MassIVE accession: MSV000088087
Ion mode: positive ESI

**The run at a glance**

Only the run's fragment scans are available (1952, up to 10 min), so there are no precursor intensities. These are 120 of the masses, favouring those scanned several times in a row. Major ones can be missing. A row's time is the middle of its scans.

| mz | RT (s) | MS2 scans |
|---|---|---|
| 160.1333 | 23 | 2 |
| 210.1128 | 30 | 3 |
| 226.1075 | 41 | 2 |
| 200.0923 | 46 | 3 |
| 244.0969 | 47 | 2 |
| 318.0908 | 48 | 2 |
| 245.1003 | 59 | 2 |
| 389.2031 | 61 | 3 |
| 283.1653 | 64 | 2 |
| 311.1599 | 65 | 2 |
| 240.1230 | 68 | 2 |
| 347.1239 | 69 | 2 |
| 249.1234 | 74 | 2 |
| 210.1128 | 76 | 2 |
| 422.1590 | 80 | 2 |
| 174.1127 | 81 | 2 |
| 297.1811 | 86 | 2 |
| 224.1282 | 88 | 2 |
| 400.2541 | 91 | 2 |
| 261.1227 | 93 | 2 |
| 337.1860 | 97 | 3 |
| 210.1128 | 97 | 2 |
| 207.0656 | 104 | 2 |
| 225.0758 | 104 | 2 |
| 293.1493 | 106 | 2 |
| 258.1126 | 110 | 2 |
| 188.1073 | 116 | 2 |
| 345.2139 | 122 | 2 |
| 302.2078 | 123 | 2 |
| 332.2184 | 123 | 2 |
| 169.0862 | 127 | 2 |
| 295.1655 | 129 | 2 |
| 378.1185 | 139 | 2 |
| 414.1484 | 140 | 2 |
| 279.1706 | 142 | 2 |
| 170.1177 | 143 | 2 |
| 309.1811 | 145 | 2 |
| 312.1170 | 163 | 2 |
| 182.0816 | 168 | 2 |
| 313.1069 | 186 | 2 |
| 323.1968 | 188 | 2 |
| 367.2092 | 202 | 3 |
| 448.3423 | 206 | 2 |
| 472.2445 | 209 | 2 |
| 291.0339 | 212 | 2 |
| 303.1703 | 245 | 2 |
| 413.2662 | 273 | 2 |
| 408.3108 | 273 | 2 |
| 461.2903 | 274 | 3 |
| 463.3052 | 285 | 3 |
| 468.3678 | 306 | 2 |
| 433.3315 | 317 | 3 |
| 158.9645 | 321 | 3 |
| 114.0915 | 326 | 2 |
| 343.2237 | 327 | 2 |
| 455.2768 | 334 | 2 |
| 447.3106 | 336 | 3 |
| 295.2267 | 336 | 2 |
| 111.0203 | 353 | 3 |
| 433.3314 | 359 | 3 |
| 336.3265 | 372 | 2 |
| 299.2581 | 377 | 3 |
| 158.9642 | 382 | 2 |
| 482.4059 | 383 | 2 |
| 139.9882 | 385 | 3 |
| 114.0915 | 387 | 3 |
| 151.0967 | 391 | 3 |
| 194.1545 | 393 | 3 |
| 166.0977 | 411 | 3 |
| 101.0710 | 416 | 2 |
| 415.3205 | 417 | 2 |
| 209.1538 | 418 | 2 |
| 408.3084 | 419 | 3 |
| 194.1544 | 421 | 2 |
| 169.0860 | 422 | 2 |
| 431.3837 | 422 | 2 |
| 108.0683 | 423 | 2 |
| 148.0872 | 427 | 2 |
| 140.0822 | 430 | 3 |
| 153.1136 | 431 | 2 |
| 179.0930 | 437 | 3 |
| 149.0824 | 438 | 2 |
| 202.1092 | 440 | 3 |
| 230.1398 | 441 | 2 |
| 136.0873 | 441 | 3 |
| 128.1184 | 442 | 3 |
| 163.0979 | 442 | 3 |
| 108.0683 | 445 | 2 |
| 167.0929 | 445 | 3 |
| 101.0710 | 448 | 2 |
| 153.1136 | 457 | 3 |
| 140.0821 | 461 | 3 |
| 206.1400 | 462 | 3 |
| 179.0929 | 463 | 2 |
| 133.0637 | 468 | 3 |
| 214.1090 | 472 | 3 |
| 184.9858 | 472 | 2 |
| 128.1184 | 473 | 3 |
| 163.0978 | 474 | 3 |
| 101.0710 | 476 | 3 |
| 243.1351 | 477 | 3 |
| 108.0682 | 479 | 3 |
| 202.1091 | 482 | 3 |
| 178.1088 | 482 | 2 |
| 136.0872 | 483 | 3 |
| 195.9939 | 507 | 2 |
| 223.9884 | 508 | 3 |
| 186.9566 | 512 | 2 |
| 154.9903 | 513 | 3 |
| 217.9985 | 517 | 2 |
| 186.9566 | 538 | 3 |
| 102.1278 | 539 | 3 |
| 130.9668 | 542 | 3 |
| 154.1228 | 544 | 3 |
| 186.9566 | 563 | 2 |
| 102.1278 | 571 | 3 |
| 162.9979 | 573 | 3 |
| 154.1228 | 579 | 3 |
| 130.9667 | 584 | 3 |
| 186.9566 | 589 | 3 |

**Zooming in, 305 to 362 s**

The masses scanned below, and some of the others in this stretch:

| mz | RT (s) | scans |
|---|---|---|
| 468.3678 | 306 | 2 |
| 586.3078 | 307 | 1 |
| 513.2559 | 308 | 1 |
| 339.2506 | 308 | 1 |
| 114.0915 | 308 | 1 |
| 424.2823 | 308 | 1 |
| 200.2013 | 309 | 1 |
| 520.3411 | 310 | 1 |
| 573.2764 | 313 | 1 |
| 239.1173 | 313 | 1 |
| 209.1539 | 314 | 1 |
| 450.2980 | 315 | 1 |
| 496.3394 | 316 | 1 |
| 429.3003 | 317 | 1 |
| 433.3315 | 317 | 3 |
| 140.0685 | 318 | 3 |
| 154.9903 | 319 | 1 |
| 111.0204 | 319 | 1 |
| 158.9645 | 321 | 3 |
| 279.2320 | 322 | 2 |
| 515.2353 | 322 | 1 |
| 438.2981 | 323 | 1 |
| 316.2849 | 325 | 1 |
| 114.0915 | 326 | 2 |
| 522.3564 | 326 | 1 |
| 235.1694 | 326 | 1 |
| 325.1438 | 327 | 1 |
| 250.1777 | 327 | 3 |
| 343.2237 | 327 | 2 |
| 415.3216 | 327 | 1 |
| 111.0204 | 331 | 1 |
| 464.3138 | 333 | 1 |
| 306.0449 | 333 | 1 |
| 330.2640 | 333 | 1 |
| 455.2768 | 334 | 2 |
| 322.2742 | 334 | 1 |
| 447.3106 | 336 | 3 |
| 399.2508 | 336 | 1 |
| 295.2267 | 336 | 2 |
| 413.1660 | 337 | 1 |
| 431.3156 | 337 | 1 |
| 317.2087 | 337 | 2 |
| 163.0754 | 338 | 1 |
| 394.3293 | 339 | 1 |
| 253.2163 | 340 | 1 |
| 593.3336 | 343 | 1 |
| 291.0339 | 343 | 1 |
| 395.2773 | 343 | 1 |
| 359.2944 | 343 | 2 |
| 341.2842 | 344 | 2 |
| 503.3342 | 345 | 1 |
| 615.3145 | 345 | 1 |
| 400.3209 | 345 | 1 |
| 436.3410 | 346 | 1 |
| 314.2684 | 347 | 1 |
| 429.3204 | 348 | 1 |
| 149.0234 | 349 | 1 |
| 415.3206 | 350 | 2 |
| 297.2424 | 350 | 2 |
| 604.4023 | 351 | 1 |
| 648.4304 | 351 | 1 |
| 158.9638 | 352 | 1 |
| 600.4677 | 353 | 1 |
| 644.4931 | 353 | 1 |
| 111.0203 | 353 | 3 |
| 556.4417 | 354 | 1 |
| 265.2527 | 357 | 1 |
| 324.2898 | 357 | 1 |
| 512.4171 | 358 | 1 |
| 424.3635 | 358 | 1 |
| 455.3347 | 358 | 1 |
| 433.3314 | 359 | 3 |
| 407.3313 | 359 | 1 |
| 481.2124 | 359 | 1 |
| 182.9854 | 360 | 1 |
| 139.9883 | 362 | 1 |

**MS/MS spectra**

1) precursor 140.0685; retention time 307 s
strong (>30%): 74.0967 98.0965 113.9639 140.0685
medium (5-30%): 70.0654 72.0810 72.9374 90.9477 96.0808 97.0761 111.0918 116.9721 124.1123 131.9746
Fragments with one fitting formula: 72.0810 C4H10N+, 70.0654 C4H8N+. Possible markers: 70.0654 (proline immonium). Formula: undetermined. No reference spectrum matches.

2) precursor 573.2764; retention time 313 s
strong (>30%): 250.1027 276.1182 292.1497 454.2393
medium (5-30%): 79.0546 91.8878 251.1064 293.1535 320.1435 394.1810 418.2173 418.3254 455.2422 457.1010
C34H38FN2O5+; most likely C34H37FN2O5 as [M+H]+. No structure assigned. Estimated probability 0.96.
Peaks: 250.1027 C17H13FN+ | 276.1182 C19H15FN+ | 292.1497 C20H19FN+ | 320.1435 C24H18N+
Structure candidates for C34H37FN2O5 [M+H]+, most likely first: COC(=O)CC(O)CC(O)CCn1c(-c2ccc(F)cc2)c(-c2ccccc2)c(C(=O)Nc2ccccc2)c1C(C)C (0.49) | COC(CC(=O)O)CC(O)CCn1c(-c2ccc(F)cc2)c(-c2ccccc2)c(C(=O)Nc2ccccc2)c1C(C)C (0.15) | CC(C)c1c(C(=O)Nc2ccccc2)c(-c2ccccc2)c(-c2ccc(F)cc2)n1CCC(O)CC(CO)CC(=O)O (0.03) | something else (0.33)

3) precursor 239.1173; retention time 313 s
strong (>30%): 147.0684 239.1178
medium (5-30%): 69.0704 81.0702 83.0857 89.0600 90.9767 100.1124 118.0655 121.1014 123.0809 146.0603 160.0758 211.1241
Ion formula probably C15H15N2O+. A better scan would help confirm this. Estimated probability 0.68.
Peaks: 69.0704 C5H9+ | 81.0702 C6H9+ | 118.0655 C8H8N+ | 123.0809 C8H11O+ | 146.0603 C9H8NO+ loss of C6H7N | 147.0684 C9H9NO+• | 160.0758 C10H10NO+ loss of C5H5N | 211.1241 C14H15N2+ loss of CO | 239.1178 C15H15N2O+ precursor

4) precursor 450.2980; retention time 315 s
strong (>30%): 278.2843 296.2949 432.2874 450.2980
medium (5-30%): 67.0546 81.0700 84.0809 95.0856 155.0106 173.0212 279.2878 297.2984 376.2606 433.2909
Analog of LPE O-18:2; mass difference -14.0157, -CH2. Formula C22H44NO6P, [M+H]+. Most simply one CH2 fewer (demethylated form or lower homolog), position undetermined. The scaffold is a hypothesis.
Peaks: 67.0546 C5H7+ | 81.0700 C6H9+ | 84.0809 C5H10N+ | 95.0856 C7H11+ | 155.0106 C3H8O5P+ | 278.2843 C19H36N+ | 296.2949 C19H38NO+ | 376.2606 C19H39NO4P+ loss of C3H6O2 | 432.2874 C22H43NO5P+ loss of H2O | 450.2980 C22H45NO6P+ precursor

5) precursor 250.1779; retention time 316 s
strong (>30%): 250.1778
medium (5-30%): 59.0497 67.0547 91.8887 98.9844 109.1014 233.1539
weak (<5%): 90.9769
The ion is C13H25NNaO2+. Another ion of the same compound would help confirm this.

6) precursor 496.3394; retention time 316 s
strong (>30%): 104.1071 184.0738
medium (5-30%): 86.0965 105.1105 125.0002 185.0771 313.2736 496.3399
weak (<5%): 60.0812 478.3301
lysophosphatidylcholine; LPC 16:0; C24H50NO7P; [M+H]+.
Peaks: 60.0812 C3H10N+ | 86.0965 C5H12N+ | 104.1071 C5H14NO+ | 125.0002 C2H6O4P+ | 184.0738 C5H15NO4P+ | 313.2736 C19H37O3+ | 496.3399 C24H51NO7P+ precursor

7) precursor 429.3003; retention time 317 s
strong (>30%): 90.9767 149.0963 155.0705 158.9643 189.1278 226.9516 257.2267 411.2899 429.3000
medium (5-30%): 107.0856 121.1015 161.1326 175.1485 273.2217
Ion formula probably C27H41O4+. Estimated probability 0.83.
Peaks: 107.0856 C8H11+ | 121.1015 C9H13+ | 149.0963 C10H13O+ | 155.0705 C8H11O3+ | 161.1326 C12H17+ | 175.1485 C13H19+ | 189.1278 C13H17O+ | 257.2267 C19H29+ | 273.2217 C19H29O+ | 411.2899 C27H39O3+ loss of H2O | 429.3000 C27H41O4+ precursor

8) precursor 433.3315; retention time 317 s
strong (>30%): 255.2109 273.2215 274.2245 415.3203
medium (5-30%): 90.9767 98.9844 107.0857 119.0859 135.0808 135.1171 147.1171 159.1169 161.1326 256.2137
[M+H]+ of C27H44O4; a weak lead is Barbourgenin, CC1C2C(CC3C4CCC5CC(O)CCC5(C)C4CCC32C)OC12CCC(CO)CO2 or something close to it. Estimated probability 0.50.
Peaks: 107.0857 C8H11+ | 119.0859 C9H11+ | 135.0808 C9H11O+ | 135.1171 C10H15+ | 147.1171 C11H15+ | 159.1169 C12H15+ | 161.1326 C12H17+ | 255.2109 C19H27+ | 273.2215 C19H29O+ | 415.3203 C27H43O3+ loss of H2O

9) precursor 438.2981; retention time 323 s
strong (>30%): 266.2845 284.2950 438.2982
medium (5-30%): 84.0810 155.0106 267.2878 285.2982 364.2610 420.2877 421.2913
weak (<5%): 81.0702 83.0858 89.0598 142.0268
[M+H]+ of C21H44NO6P. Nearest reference: LPE O-16:1; the fit is partial.
Peaks: 81.0702 C6H9+ | 83.0858 C6H11+ | 84.0810 C5H10N+ | 142.0268 C2H9NO4P+ | 155.0106 C3H8O5P+ | 266.2845 C18H36N+ | 284.2950 C18H38NO+ | 364.2610 C18H39NO4P+ loss of C3H6O2 | 420.2877 C21H43NO5P+ loss of H2O | 438.2982 C21H45NO6P+ precursor

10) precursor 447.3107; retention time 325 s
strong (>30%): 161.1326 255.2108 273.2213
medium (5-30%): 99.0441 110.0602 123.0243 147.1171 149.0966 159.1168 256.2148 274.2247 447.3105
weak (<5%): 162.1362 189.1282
The ion is C27H43O5+. Estimated probability 1.00.
Peaks: 99.0441 C5H7O2+ | 147.1171 C11H15+ | 149.0966 C10H13O+ | 159.1168 C12H15+ | 161.1326 C12H17+ | 255.2108 C19H27+ | 273.2213 C19H29O+ | 447.3105 C27H43O5+ precursor

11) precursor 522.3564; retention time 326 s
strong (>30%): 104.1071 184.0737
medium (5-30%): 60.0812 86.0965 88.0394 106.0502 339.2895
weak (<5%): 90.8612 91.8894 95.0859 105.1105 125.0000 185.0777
Fragments are those of a lysophosphatidylcholine. Mass fits LPC 18:1, C26H52NO7P, as [M+H]+. The chain is known only by its carbons and double bonds.
Peaks: 60.0812 C3H10N+ | 86.0965 C5H12N+ | 88.0394 C3H6NO2+ | 95.0859 C7H11+ | 104.1071 C5H14NO+ | 106.0502 C3H8NO3+ | 125.0000 C2H6O4P+ | 184.0737 C5H15NO4P+ | 339.2895 C21H39O3+

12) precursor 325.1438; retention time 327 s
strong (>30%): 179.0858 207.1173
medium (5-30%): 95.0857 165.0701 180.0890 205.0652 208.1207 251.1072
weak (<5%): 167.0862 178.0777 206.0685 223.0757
The ion is C20H21O4+. Estimated probability 1.00.
Peaks: 95.0857 C7H11+ | 165.0701 C13H9+ | 179.0858 C14H11+ | 205.0652 C15H9O+ | 207.1173 C16H15+ | 251.1072 C17H15O2+ loss of C3H6O2

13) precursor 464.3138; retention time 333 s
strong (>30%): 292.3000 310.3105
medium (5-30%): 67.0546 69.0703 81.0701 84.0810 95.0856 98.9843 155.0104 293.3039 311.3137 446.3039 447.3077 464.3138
C23H47NO6P+; most likely C23H46NO6P as [M+H]+. No structure assigned. Estimated probability 0.95.
Peaks: 67.0546 C5H7+ | 69.0703 C5H9+ | 81.0701 C6H9+ | 84.0810 C5H10N+ | 95.0856 C7H11+ | 98.9843 H4O4P+ | 155.0104 C3H8O5P+ | 292.3000 C20H38N+ | 310.3105 C20H40NO+ | 446.3039 C23H45NO5P+ loss of H2O | 464.3138 C23H47NO6P+ precursor
Structure candidates for C23H46NO6P [M+H]+, most likely first: CCCCCC=CCC=CCCCCCCCCNCCOP(=O)(O)OCC(O)CO (in silico) (0.13) | something else (0.87)

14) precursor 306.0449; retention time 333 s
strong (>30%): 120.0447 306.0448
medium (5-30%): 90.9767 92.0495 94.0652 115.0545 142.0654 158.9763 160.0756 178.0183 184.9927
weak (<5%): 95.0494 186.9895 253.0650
C16H14Cl2NO+; most likely C16H13Cl2NO as [M+H]+. No structure assigned. Estimated probability 0.90.
Peaks: 92.0495 C6H6N+ | 94.0652 C6H8N+ | 95.0494 C6H7O+ | 115.0545 C9H7+ | 120.0447 C7H6NO+ | 142.0654 C10H8N+ | 158.9763 C7H5Cl2+ | 160.0756 C10H10NO+ | 184.9927 C9H7Cl2+ | 253.0650 C16H12ClN+• | 306.0448 C16H14Cl2NO+ precursor

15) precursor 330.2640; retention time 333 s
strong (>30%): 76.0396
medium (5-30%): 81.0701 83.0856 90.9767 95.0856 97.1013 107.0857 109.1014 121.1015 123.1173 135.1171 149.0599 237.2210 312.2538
Level 3: C18H35NO4 | [M+H]+ | 3-hydroxyhexadecanoyl glycine or isomer | CCCCCCCCCCCCCC(O)CC(=O)NCC(=O)O Branching and double-bond position are not determined by this spectrum.
Peaks: 76.0396 C2H6NO2+ | 81.0701 C6H9+ | 83.0856 C6H11+ | 95.0856 C7H11+ | 97.1013 C7H13+ | 107.0857 C8H11+ | 109.1014 C8H13+ | 121.1015 C9H13+ | 123.1173 C9H15+ | 135.1171 C10H15+ | 237.2210 C16H29O+ loss of C2H7NO3 | 312.2538 C18H34NO3+ loss of H2O

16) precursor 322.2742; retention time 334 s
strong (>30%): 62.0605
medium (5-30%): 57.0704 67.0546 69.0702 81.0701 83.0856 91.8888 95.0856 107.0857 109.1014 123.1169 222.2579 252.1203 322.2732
N-acylethanolamine; NAE 18:3; C20H35NO2; [M+H]+.
Peaks: 57.0704 C4H9+ | 62.0605 C2H8NO+ | 67.0546 C5H7+ | 69.0702 C5H9+ | 81.0701 C6H9+ | 83.0856 C6H11+ | 95.0856 C7H11+ | 107.0857 C8H11+ | 109.1014 C8H13+ | 123.1169 C9H15+ | 322.2732 C20H36NO2+ precursor

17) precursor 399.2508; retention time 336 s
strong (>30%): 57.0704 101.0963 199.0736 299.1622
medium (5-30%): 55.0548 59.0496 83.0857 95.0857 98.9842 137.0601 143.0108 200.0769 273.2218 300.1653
[M+H]+ of C18H39O7P: Tri(butoxyethyl)phosphate, CCCCOCCOP(=O)(OCCOCCCC)OCCOCCCC. Estimated probability 0.93. Class: Organic phosphoric acids and derivatives.
Peaks: 55.0548 C4H7+ | 57.0704 C4H9+ (piece *CCCC) | 59.0496 C3H7O+ | 83.0857 C6H11+ | 95.0857 C7H11+ | 98.9842 H4O4P+ | 101.0963 C6H13O+ (piece *CCOCCCC) | 137.0601 C8H9O2+ | 143.0108 C2H8O5P+ | 199.0736 C6H16O5P+ | 299.1622 C12H28O6P+ (piece *OP(=O)(OCCOCCCC)OCCOCCCC)
Structure candidates for C18H39O7P [M+H]+, most likely first: Tri(butoxyethyl)phosphate, CCCCOCCOP(=O)(OCCOCCCC)OCCOCCCC (0.93) | something else (0.07)

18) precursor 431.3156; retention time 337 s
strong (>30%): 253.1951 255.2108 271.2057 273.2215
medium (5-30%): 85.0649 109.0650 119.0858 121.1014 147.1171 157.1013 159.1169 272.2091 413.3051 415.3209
The ion is C27H43O4+. Estimated probability 1.00.
Peaks: 85.0649 C5H9O+ | 109.0650 C7H9O+ | 119.0858 C9H11+ | 121.1014 C9H13+ | 147.1171 C11H15+ | 157.1013 C12H13+ | 159.1169 C12H15+ | 253.1951 C19H25+ | 255.2108 C19H27+ | 271.2057 C19H27O+ | 273.2215 C19H29O+ | 413.3051 C27H41O3+ loss of H2O

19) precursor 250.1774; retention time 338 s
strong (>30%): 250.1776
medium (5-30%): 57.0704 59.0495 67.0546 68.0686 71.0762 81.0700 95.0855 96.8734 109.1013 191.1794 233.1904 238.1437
The ion is C13H25NNaO2+. Another ion of the same compound would help confirm this. Estimated probability 0.91.
Peaks: 57.0704 C4H9+ | 59.0495 C3H7O+ | 67.0546 C5H7+ | 81.0700 C6H9+ | 95.0855 C7H11+ | 109.1013 C8H13+ | 250.1776 C13H25NNaO2+ precursor

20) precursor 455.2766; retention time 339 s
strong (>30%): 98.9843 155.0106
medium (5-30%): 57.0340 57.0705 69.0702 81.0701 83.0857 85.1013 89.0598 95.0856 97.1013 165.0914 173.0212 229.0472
The ion is C21H44O8P+. Estimated probability 0.98.
Peaks: 57.0340 C3H5O+ | 57.0705 C4H9+ | 69.0702 C5H9+ | 81.0701 C6H9+ | 83.0857 C6H11+ | 85.1013 C6H13+ | 89.0598 C4H9O2+ | 95.0856 C7H11+ | 97.1013 C7H13+ | 98.9843 H4O4P+ | 155.0106 C3H8O5P+ | 165.0914 C10H13O2+ | 173.0212 C3H10O6P+ | 229.0472 C6H14O7P+

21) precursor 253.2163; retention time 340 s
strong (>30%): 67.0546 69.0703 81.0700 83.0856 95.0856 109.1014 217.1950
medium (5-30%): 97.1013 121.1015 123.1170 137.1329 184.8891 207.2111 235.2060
The ion is C16H29O2+. Estimated probability 1.00.
Peaks: 67.0546 C5H7+ | 69.0703 C5H9+ | 81.0700 C6H9+ | 83.0856 C6H11+ | 95.0856 C7H11+ | 97.1013 C7H13+ | 109.1014 C8H13+ | 121.1015 C9H13+ | 123.1170 C9H15+ | 137.1329 C10H17+ | 207.2111 C15H27+ loss of CH2O2 | 217.1950 C16H25+ loss of 2 H2O | 235.2060 C16H27O+ loss of H2O

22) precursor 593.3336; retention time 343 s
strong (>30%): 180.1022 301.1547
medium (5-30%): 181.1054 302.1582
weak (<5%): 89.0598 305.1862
The ion is C33H45N4O6+. Estimated probability 1.00. Class: Tetrapyrroles and derivatives.
Peaks: 180.1022 C10H14NO2+ | 301.1547 C17H21N2O3+

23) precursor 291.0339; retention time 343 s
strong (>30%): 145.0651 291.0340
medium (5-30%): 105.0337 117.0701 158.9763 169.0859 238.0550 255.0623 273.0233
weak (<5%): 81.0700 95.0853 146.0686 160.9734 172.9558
C16H13Cl2O+; most likely C16H12Cl2O as [M+H]+. No structure assigned. Estimated probability 0.94.
Peaks: 81.0700 C6H9+ | 105.0337 C7H5O+ | 117.0701 C9H9+ | 145.0651 C10H9O+ | 158.9763 C7H5Cl2+ | 172.9558 C7H3Cl2O+ | 273.0233 C16H11Cl2+ loss of H2O | 291.0340 C16H13Cl2O+ precursor
Structure candidates for C16H12Cl2O [M+H]+, most likely first: 4-(3,4-dichlorophenyl)-3,4-dihydro-2H-naphthalen-1-one, O=C1CCC(c2ccc(Cl)c(Cl)c2)c2ccccc21 (0.49) | 4-(2,4-dichlorophenyl)-3,4-dihydro-2H-naphthalen-1-one, O=C1CCC(c2ccc(Cl)cc2Cl)c2ccccc21 (0.08) | 4-(2,3-dichlorophenyl)-3,4-dihydro-2H-naphthalen-1-one, O=C1CCC(c2cccc(Cl)c2Cl)c2ccccc21 (0.03) | something else (0.40)

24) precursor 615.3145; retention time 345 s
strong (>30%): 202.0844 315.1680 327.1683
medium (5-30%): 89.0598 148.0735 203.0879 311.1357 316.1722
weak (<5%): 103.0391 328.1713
C33H44N4NaO6+; most likely C33H44N4O6 as [M+Na]+. No structure assigned. Estimated probability 0.97.
Peaks: 148.0735 C7H11NNaO+ | 202.0844 C10H13NNaO2+ | 311.1357 C13H19N4O5+ | 315.1680 C16H24N2NaO3+ | 327.1683 C17H24N2NaO3+
Structure candidates for C33H44N4O6 [M+Na]+, most likely first: C=CC1=C(C)C(Cc2[nH]c(CC3=C(CCC(=O)O)C(C)C(=CC4NC(=O)C(C)C4CC)N3)c(CCC(=O)O)c2C)NC1=O (0.14) | something else (0.86)

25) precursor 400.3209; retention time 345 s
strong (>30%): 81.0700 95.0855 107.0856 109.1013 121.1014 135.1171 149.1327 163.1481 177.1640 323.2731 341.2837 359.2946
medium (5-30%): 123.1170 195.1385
The ion is C26H42NO2+. Estimated probability 0.97.
Peaks: 81.0700 C6H9+ | 95.0855 C7H11+ | 107.0856 C8H11+ | 109.1013 C8H13+ | 121.1014 C9H13+ | 123.1170 C9H15+ | 135.1171 C10H15+ | 149.1327 C11H17+ | 163.1481 C12H19+ | 177.1640 C13H21+ | 195.1385 C12H19O2+ | 323.2731 C24H35+ loss of C2H7NO2 | 341.2837 C24H37O+ loss of C2H5NO | 359.2946 C24H39O2+ loss of C2H3N

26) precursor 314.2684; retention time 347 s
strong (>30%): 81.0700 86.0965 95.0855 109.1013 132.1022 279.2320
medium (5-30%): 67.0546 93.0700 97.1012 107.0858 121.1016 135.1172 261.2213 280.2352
The ion is C18H36NO3+. Estimated probability 1.00.
Peaks: 67.0546 C5H7+ | 81.0700 C6H9+ | 93.0700 C7H9+ | 95.0855 C7H11+ | 97.1012 C7H13+ | 107.0858 C8H11+ | 109.1013 C8H13+ | 121.1016 C9H13+ | 135.1172 C10H15+ | 261.2213 C18H29O+ loss of 2 H2O + NH3 | 279.2320 C18H31O2+ loss of H2O + NH3

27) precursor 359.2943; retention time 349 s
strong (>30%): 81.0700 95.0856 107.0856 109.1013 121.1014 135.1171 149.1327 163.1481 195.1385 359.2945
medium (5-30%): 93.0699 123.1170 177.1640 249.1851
The ion is C24H39O2+. Estimated probability 1.00.
Peaks: 81.0700 C6H9+ | 93.0699 C7H9+ | 95.0856 C7H11+ | 107.0856 C8H11+ | 109.1013 C8H13+ | 121.1014 C9H13+ | 123.1170 C9H15+ | 135.1171 C10H15+ | 149.1327 C11H17+ | 163.1481 C12H19+ | 177.1640 C13H21+ | 195.1385 C12H19O2+ | 249.1851 C16H25O2+ | 359.2945 C24H39O2+ precursor

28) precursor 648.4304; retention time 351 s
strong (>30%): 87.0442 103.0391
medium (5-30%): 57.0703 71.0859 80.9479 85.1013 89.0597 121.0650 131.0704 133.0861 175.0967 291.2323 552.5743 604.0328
C33H62NO11+; most likely C33H58O11 as [M+NH4]+. No structure assigned. Estimated probability 0.95.
Peaks: 57.0703 C4H9+ | 71.0859 C5H11+ | 85.1013 C6H13+ | 87.0442 C4H7O2+ | 89.0597 C4H9O2+ | 103.0391 C4H7O3+ | 121.0650 C8H9O+ | 131.0704 C6H11O3+ | 133.0861 C6H13O3+ | 175.0967 C8H15O4+ | 291.2323 C19H31O2+
Structure candidates for C33H58O11 [M+NH4]+, most likely first: CCCCCCCCCc1ccc(OCCOCCOCCOCCOCCOCCOCCOCCOCC(=O)O)cc1 (in silico) (0.11) | CCC(C)CCC(CC)c1ccc(OCCOCCOCCOCCOCCOCCOCCOCCOCC(=O)O)cc1 (0.05) | something else (0.84)

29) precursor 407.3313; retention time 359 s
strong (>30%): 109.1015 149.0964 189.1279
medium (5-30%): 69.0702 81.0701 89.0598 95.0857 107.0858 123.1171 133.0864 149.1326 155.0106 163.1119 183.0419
Ion formula probably C29H43O+. Another ion of the same compound would help confirm this. Estimated probability 0.74.
Peaks: 69.0702 C5H9+ | 81.0701 C6H9+ | 95.0857 C7H11+ | 107.0858 C8H11+ | 109.1015 C8H13+ | 123.1171 C9H15+ | 149.0964 C10H13O+ | 149.1326 C11H17+ | 163.1119 C11H15O+ | 189.1279 C13H17O+

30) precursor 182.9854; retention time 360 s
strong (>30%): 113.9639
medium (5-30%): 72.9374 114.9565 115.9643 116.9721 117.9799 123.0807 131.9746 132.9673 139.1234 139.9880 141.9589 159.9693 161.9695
Reads as inorganic or metal-containing ion. Estimated probability 0.80.

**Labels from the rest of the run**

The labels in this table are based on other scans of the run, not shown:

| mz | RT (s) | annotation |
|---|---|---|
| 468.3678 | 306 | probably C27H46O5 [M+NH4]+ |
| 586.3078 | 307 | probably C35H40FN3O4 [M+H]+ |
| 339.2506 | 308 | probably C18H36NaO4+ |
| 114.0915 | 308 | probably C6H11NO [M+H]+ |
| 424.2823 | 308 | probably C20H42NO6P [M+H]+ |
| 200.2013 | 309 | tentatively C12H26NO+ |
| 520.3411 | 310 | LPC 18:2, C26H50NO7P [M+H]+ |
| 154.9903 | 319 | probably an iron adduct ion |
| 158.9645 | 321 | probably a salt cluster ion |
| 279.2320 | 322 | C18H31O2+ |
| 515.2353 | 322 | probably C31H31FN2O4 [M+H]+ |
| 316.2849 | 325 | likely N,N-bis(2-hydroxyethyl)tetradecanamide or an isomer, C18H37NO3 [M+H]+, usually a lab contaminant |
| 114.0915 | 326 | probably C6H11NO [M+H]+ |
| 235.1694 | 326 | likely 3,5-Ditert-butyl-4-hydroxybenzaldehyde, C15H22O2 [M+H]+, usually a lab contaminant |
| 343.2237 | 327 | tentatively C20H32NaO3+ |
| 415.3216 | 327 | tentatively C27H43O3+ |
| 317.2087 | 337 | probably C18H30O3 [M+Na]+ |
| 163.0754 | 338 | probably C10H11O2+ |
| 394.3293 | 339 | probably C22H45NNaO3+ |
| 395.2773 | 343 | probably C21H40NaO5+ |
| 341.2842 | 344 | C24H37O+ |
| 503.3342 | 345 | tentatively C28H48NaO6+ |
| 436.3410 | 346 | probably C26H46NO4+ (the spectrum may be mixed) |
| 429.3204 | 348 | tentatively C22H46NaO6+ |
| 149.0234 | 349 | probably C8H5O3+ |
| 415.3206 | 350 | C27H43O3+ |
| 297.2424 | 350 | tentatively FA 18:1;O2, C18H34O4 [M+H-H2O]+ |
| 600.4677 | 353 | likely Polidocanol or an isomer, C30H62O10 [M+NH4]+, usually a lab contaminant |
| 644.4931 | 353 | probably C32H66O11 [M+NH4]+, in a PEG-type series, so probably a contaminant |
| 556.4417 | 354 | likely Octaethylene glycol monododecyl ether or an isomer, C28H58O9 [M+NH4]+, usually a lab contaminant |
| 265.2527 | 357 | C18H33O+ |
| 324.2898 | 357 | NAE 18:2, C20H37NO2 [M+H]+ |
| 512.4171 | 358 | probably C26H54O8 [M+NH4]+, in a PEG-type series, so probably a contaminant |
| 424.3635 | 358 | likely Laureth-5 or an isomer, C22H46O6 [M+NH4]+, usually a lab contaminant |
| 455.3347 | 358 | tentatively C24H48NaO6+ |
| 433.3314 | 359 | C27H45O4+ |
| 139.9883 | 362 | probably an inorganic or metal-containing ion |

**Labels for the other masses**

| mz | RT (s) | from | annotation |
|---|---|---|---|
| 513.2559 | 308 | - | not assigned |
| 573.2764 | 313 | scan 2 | probably C34H37FN2O5 [M+H]+ |
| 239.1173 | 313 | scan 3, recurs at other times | tentatively C15H15N2O+ (perhaps background, or a peak's tail) |
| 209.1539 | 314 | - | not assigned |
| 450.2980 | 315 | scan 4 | probably C22H44NO6P [M+H]+ |
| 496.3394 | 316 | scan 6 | LPC 16:0, C24H50NO7P [M+H]+ |
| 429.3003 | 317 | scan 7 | tentatively C27H41O4+ |
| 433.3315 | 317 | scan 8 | tentatively Barbourgenin or an isomer, C27H44O4 [M+H]+ |
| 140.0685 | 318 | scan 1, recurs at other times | not assigned (perhaps background, or a peak's tail) |
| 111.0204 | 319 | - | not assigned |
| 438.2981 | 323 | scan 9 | tentatively LPE O-16:1 or an isomer, C21H44NO6P [M+H]+ |
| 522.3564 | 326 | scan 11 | LPC 18:1, C26H52NO7P [M+H]+ |
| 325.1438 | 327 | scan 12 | C20H21O4+ |
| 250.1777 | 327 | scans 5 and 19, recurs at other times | probably C13H25NNaO2+ (perhaps background, or a peak's tail) |
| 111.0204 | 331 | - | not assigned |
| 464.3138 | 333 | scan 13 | probably C23H46NO6P [M+H]+ |
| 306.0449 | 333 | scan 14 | probably C16H13Cl2NO [M+H]+ |
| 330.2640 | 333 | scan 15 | tentatively 3-hydroxyhexadecanoyl glycine or an isomer, C18H35NO4 [M+H]+ |
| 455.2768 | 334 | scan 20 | C21H44O8P+ |
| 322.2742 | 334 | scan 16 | NAE 18:3, C20H35NO2 [M+H]+ |
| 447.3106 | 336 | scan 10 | C27H43O5+ |
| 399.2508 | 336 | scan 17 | Tri(butoxyethyl)phosphate, C18H39O7P [M+H]+, usually a lab contaminant |
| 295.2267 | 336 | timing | probably [M+H]+ of the molecule that gives 317.2087 (C18H30O3) |
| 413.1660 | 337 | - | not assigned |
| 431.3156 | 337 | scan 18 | C27H43O4+ |
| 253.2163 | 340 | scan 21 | C16H29O2+ |
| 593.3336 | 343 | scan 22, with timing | probably [M+H]+ of the molecule that gives 615.3145 (C33H44N4O6) |
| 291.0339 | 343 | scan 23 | probably C16H12Cl2O [M+H]+ |
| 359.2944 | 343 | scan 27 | C24H39O2+ |
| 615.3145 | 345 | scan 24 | probably C33H44N4O6 [M+Na]+ |
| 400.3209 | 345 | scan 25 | C26H42NO2+ |
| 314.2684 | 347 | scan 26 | C18H36NO3+ |
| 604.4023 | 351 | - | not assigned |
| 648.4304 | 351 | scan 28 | probably C33H58O11 [M+NH4]+ |
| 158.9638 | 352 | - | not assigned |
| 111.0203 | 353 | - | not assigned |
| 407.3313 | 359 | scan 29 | tentatively C29H43O+ |
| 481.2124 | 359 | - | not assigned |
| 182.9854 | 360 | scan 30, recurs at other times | probably an inorganic or metal-containing ion (perhaps background, or a peak's tail) |

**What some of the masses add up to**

- At 337 s, 2 masses probably come from one molecule, C18H30O3: 317.2087 [M+Na]+ and 295.2267 [M+H]+.
- At 345 s, 2 masses probably come from one molecule, C33H44N4O6: 615.3145 [M+Na]+ and 593.3336 [M+H]+.